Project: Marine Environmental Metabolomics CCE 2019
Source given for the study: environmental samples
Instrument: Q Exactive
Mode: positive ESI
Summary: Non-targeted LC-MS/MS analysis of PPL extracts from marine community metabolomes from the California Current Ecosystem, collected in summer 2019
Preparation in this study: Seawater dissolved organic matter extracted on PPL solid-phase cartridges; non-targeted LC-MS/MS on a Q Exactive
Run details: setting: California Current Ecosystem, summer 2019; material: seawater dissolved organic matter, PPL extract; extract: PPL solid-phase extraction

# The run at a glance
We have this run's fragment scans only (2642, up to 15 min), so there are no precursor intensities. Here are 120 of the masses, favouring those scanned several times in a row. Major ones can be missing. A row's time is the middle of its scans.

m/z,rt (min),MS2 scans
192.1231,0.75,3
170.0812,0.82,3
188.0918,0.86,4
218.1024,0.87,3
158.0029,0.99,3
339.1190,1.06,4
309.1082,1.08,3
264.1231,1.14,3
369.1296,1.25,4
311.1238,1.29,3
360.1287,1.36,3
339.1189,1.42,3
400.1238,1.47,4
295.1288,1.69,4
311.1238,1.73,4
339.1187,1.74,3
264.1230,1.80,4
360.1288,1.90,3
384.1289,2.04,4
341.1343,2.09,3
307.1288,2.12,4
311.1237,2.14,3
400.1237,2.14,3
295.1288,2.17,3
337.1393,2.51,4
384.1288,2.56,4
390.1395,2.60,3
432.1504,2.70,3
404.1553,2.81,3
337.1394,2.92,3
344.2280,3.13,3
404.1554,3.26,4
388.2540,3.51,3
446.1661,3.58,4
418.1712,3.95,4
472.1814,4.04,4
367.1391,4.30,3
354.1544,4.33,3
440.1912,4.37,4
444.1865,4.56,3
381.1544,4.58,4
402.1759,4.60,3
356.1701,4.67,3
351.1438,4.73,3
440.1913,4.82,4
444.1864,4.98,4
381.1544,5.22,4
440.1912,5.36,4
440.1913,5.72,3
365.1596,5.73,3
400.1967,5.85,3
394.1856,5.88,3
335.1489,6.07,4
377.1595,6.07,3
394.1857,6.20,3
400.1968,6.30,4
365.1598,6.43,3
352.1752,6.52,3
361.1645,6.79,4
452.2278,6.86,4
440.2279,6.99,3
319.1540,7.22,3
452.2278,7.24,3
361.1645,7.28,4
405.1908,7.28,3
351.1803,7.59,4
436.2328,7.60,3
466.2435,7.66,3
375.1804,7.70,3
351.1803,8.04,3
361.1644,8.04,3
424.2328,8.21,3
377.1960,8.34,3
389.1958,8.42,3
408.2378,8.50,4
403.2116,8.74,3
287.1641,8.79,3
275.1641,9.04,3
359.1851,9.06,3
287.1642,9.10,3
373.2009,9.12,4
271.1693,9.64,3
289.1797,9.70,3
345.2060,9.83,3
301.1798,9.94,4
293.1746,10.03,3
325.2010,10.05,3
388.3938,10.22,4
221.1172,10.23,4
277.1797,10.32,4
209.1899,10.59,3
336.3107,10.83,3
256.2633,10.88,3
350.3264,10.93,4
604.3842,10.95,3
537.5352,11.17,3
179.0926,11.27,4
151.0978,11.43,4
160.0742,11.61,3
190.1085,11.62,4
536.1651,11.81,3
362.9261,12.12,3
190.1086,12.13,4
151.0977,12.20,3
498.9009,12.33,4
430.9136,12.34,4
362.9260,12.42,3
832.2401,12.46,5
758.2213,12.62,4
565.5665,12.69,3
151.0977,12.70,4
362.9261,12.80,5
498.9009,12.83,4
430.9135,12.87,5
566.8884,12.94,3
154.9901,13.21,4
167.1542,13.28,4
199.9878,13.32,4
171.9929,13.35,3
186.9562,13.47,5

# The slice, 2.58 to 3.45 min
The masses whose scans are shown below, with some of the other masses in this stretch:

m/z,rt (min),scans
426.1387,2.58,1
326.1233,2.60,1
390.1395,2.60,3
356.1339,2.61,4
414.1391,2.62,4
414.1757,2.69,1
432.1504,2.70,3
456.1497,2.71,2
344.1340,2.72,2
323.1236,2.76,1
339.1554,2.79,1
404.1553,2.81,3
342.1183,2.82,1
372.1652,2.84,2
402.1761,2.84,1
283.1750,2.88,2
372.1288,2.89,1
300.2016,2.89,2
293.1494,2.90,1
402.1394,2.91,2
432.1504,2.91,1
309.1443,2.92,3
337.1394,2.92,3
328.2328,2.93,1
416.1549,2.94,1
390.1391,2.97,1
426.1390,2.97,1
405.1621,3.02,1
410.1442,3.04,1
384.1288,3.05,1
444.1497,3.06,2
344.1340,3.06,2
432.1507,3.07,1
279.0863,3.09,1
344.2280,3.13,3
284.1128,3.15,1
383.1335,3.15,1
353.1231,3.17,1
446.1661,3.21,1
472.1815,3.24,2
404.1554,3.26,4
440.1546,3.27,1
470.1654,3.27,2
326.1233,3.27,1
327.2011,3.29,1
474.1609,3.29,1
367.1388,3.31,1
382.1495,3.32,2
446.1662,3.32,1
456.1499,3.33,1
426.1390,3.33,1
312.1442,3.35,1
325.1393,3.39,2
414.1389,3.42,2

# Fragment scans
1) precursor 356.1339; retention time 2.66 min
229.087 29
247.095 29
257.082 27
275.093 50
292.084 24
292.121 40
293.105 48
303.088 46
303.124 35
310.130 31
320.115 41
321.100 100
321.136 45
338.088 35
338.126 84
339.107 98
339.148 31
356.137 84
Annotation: The ion is C16H22NO8+.

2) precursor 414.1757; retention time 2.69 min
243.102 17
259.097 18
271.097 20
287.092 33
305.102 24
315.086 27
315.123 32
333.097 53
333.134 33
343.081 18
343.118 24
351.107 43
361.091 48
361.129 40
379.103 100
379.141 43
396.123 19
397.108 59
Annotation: Ion C19H28NO9+, likely [M+NH4]+ of C19H24O9; structure open.

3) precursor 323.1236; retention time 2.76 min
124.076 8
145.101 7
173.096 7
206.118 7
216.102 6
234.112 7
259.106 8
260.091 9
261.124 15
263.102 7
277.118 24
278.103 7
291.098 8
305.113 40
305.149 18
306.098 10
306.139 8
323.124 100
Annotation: The ion is C15H19N2O6+.

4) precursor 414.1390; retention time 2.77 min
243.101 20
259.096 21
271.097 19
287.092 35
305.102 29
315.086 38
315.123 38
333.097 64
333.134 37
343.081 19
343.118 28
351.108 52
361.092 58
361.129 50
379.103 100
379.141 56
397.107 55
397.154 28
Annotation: Ion C18H24NO10+, likely [M+NH4]+ of C18H20O10; structure open.
Peaks: 259.096 = C15H15O4+ | 271.097 = C16H15O4+ | 287.092 = C16H15O5+ | 305.102 = C16H17O6+ | 315.086 = C17H15O6+ | 333.097 = C17H17O7+ | 351.108 = C17H19O8+ | 379.103 = C18H19O9+

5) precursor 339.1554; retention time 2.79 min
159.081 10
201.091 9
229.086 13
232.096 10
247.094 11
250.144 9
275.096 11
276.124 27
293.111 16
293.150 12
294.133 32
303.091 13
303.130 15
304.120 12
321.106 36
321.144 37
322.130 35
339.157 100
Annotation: The ion is C16H23N2O6+. This scan alone may not settle the call.

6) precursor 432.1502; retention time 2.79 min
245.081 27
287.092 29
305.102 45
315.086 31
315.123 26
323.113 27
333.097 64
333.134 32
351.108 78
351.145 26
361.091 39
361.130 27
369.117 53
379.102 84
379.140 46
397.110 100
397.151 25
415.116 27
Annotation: Ion C18H26NO11+, likely [M+NH4]+ of C18H22O11; structure open.

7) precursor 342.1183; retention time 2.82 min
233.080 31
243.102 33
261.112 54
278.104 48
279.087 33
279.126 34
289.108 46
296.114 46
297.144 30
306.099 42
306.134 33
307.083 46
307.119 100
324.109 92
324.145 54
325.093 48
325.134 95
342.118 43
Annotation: Ion C15H20NO8+, likely [M+H]+ of C15H19NO8; structure open.
Peaks: 278.104 = C14H16NO5+ | 279.087 = C14H15O6+ | 296.114 = C14H18NO6+ | 306.099 = C15H16NO6+ | 307.083 = C15H15O7+ | 324.109 = C15H18NO7+ | 325.093 = C15H17O8+ | 342.118 = C15H20NO8+ precursor

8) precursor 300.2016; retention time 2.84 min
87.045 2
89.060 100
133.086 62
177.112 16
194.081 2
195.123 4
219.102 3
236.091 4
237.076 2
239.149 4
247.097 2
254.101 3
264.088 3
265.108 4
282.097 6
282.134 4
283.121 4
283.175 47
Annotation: Hexaethylene glycol, OCCOCCOCCOCCOCCOCCO; C12H26O7, [M+NH4]+. No standard was run. Likely class: Organooxygen compounds.
Structure candidates for C12H26O7 [M+NH4]+, most likely first: Hexaethylene glycol, OCCOCCOCCOCCOCCOCCO (0.94) | something else (0.06)
Peaks: 89.060 = C4H9O2+ | 133.086 = C6H13O3+ | 283.175 = C12H27O7+

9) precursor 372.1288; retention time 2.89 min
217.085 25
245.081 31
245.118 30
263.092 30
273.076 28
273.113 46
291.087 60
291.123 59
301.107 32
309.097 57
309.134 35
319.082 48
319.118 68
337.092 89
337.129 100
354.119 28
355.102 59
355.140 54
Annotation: The ion is C16H22NO9+.
Peaks: 245.081 = C14H13O4+ | 245.118 = C15H17O3+ | 263.092 = C14H15O5+ | 273.076 = C15H13O5+ | 291.087 = C15H15O6+ | 309.097 = C15H17O7+ | 319.082 = C16H15O7+ | 337.092 = C16H17O8+ | 354.119 = C16H20NO8+ | 355.102 = C16H19O9+

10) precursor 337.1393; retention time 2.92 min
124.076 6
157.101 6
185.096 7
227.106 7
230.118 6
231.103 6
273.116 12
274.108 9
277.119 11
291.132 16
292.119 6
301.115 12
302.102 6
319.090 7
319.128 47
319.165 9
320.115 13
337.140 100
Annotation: Ion formula probably C16H21N2O6+.

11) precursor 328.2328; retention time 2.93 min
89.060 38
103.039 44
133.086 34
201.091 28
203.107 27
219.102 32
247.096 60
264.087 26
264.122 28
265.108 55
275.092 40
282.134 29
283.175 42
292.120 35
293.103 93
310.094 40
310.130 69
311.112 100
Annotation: Ion formula probably C14H34NO7+. Some main peaks are unassigned, so the spectrum may be mixed.

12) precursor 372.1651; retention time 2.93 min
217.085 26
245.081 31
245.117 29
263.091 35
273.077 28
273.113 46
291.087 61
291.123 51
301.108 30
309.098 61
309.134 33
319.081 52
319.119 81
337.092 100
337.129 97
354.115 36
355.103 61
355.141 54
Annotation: The ion is C17H26NO8+.
Peaks: 273.077 = C15H13O5+ | 273.113 = C16H17O4+ | 291.087 = C15H15O6+ | 291.123 = C16H19O5+ | 301.108 = C17H17O5+ | 309.098 = C15H17O7+ | 309.134 = C16H21O6+ | 319.119 = C17H19O6+ | 337.129 = C17H21O7+ | 355.141 = C17H23O8+

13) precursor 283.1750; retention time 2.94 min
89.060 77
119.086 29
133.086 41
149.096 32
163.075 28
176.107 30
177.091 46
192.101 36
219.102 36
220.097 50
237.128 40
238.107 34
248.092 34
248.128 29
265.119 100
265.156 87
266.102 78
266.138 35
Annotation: Comes out with scan 8, and together they fit one molecule, C12H26O7, as [M+NH4]+ there and [M+H]+ here. From this scan alone: Small ions: 133.086 C6H13O3+, 89.060 C4H9O2+.

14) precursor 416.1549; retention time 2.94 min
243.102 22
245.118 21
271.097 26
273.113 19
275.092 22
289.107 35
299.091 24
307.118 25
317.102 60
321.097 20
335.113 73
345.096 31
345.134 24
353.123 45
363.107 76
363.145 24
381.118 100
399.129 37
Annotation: Ion C18H26NO10+, likely [M+NH4]+ of C18H22O10; structure open.
Peaks: 243.102 = C15H15O3+ | 245.118 = C15H17O3+ | 271.097 = C16H15O4+ | 273.113 = C16H17O4+ | 275.092 = C15H15O5+ | 289.107 = C16H17O5+ | 307.118 = C16H19O6+ | 321.097 = C16H17O7+ | 335.113 = C17H19O7+ | 353.123 = C17H21O8+ | 363.107 = C18H19O8+ | 399.129 = C18H23O10+

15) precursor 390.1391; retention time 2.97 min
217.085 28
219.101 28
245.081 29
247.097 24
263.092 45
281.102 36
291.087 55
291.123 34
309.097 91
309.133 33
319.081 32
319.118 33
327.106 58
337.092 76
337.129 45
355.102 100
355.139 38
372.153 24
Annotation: Ion C16H24NO10+, likely [M+NH4]+ of C16H20O10; structure open.
Peaks: 219.101 = C13H15O3+ | 245.081 = C14H13O4+ | 247.097 = C14H15O4+ | 263.092 = C14H15O5+ | 291.087 = C15H15O6+ | 309.097 = C15H17O7+ | 319.081 = C16H15O7+

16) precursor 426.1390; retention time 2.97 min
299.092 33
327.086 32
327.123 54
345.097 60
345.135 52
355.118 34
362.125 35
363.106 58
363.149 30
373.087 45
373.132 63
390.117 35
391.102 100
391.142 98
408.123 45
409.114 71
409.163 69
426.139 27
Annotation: Losses from the precursor: NH3 to 409.114, H2O + NH3 to 391.102, CH2O2 + H2O to 362.125.

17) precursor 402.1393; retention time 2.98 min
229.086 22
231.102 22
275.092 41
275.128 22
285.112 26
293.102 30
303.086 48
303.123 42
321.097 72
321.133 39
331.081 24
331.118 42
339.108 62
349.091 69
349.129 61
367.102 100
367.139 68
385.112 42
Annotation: Ion C17H24NO10+, likely [M+NH4]+ of C17H20O10; structure open.

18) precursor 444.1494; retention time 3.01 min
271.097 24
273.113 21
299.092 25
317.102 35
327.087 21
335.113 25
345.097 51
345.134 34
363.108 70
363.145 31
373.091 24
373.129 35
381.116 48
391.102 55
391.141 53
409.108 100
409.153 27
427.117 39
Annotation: Ion C19H26NO11+, likely [M+NH4]+ of C19H22O11; structure open.

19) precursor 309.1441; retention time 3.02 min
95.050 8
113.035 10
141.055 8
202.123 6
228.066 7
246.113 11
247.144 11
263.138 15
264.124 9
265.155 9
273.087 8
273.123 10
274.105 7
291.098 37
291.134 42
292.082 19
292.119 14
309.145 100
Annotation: Ion formula probably C15H21N2O5+. This scan alone may not settle the call.

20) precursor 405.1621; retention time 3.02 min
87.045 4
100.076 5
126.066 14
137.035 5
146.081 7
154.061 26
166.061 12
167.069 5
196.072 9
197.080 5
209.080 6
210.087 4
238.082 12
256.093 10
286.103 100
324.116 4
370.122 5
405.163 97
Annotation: Small ions: 154.061 C6H8N3O2+, 146.081 C6H12NO3+, 126.066 C5H8N3O+, 100.076 C5H10NO+.

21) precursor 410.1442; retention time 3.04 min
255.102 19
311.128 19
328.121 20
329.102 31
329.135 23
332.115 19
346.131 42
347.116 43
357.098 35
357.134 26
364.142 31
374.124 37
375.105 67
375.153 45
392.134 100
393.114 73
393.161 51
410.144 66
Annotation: Ion formula probably C19H24NO9+.

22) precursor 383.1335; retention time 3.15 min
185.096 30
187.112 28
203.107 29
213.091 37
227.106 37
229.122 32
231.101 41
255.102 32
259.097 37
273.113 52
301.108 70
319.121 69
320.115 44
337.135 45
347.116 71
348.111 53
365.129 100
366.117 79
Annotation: Ion C18H23O9+, likely [M+H]+ of C18H22O9; structure open.
Peaks: 185.096 = C13H13O+ | 187.112 = C13H15O+ | 203.107 = C13H15O2+ | 213.091 = C14H13O2+ | 231.101 = C14H15O3+ | 255.102 = C16H15O3+ | 259.097 = C15H15O4+ | 273.113 = C16H17O4+ | 301.108 = C17H17O5+

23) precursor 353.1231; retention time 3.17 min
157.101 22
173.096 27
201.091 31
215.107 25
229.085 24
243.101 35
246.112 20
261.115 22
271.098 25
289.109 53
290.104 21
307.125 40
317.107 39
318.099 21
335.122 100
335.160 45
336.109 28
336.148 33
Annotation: Losses from the precursor: CH2O2 + H2O to 289.109.

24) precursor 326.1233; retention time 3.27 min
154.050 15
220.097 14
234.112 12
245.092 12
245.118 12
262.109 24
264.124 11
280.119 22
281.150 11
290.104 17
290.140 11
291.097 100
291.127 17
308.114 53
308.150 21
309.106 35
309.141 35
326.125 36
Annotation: The ion is C15H20NO7+. This scan alone may not settle the call.

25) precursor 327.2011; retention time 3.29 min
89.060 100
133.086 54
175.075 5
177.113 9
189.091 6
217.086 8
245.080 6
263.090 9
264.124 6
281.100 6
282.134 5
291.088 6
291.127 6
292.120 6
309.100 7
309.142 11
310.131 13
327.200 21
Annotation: Tentatively heptaethylene glycol, OCCOCCOCCOCCOCCOCCOCCO or a related isomer (C14H30O8, [M+H]+).
Structure candidates for C14H30O8 [M+H]+, most likely first: heptaethylene glycol, OCCOCCOCCOCCOCCOCCOCCO (0.14) | something else (0.86)
Peaks: 89.060 = C4H9O2+ | 133.086 = C6H13O3+ | 175.075 = C11H11O2+ | 177.113 = C8H17O4+ | 327.200 = C14H31O8+ precursor

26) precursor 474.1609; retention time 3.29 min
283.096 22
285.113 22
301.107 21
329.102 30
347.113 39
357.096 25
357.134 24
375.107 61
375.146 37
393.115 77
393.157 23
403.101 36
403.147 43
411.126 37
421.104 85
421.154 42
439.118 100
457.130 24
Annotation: The ion is C20H28NO12+.

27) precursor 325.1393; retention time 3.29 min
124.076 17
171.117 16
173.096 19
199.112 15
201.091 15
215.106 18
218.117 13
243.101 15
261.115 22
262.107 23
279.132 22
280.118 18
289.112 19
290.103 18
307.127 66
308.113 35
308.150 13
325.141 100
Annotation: The ion is C15H21N2O6+. This scan alone may not settle the call.

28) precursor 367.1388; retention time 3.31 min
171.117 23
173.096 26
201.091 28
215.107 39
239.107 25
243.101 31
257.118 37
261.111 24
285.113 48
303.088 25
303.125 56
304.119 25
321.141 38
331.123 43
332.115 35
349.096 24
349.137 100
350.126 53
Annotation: Ion C18H23O8+, likely [M+H]+ of C18H22O8; structure open.

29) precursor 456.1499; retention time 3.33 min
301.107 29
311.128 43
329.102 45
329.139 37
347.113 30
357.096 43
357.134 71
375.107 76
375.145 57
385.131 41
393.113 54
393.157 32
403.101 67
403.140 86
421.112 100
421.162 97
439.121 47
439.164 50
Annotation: Ion formula probably C20H26NO11+.

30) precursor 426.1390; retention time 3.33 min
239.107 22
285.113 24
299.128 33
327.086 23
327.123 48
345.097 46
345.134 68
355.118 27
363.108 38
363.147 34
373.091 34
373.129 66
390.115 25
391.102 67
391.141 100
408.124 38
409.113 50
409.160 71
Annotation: Losses from the precursor: NH3 to 409.113.

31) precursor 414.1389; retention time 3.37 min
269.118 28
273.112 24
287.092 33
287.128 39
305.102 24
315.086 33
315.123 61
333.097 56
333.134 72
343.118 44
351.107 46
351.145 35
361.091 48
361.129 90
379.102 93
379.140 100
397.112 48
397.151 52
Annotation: Ion C18H24NO10+, likely [M+NH4]+ of C18H20O10; structure open.

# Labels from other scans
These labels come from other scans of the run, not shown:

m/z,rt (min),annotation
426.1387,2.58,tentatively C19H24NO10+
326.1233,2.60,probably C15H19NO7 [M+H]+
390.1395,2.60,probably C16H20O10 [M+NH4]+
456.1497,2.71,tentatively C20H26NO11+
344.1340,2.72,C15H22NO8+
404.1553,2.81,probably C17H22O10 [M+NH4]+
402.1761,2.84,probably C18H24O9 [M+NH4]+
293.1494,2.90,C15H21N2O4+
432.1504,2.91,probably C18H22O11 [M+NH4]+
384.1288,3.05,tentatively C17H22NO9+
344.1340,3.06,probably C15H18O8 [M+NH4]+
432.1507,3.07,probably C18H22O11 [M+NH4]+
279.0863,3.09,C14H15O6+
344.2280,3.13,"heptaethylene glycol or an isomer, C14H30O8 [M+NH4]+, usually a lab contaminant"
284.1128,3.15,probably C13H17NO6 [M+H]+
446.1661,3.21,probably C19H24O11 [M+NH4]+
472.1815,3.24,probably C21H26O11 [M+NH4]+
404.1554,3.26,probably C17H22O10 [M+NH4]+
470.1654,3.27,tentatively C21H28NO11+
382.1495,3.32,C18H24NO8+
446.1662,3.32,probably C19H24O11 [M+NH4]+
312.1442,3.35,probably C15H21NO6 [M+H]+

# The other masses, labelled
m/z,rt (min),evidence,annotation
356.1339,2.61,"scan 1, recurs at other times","probably C16H22NO8+ (perhaps background, or a peak's tail)"
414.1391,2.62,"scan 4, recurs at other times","probably C18H20O10 [M+NH4]+ (perhaps background, or a peak's tail)"
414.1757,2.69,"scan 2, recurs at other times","probably C19H24O9 [M+NH4]+ (perhaps background, or a peak's tail)"
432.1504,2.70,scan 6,probably C18H22O11 [M+NH4]+
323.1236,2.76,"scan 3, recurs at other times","probably C15H19N2O6+ (perhaps background, or a peak's tail)"
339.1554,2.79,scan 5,probably C16H23N2O6+
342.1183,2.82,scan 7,probably C15H19NO8 [M+H]+
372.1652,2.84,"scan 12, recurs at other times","C17H26NO8+ (perhaps background, or a peak's tail)"
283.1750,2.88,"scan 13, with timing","probably [M+H]+ of the molecule that gives 300.2016 (Hexaethylene glycol), usually a lab contaminant"
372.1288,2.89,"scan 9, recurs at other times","C16H22NO9+ (perhaps background, or a peak's tail)"
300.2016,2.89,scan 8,"Hexaethylene glycol, C12H26O7 [M+NH4]+, usually a lab contaminant"
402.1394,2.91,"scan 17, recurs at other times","probably C17H20O10 [M+NH4]+ (perhaps background, or a peak's tail)"
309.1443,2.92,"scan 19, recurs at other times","tentatively C15H21N2O5+ (perhaps background, or a peak's tail)"
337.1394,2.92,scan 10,tentatively C16H21N2O6+
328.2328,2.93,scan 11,tentatively C14H34NO7+ (the spectrum may be mixed)
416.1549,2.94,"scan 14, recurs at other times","probably C18H22O10 [M+NH4]+ (perhaps background, or a peak's tail)"
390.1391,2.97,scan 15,probably C16H20O10 [M+NH4]+
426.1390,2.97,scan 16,no label
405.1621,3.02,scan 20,no label
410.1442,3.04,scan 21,tentatively C19H24NO9+
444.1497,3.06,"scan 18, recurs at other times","probably C19H22O11 [M+NH4]+ (perhaps background, or a peak's tail)"
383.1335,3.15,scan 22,probably C18H22O9 [M+H]+
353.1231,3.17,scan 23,no label
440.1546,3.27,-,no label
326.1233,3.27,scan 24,probably C15H20NO7+
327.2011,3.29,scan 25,"tentatively heptaethylene glycol or an isomer, C14H30O8 [M+H]+, usually a lab contaminant"
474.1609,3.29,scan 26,probably C20H28NO12+
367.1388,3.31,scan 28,probably C18H22O8 [M+H]+
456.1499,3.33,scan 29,tentatively C20H26NO11+
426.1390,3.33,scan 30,no label
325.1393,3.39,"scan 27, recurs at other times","probably C15H21N2O6+ (perhaps background, or a peak's tail)"
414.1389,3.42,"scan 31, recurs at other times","probably C18H20O10 [M+NH4]+ (perhaps background, or a peak's tail)"

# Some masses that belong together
- At 2.89 min, 2 masses probably come from one molecule, Hexaethylene glycol (C12H26O7), usually a lab contaminant: 300.2016 [M+NH4]+ and 283.1750 [M+H]+.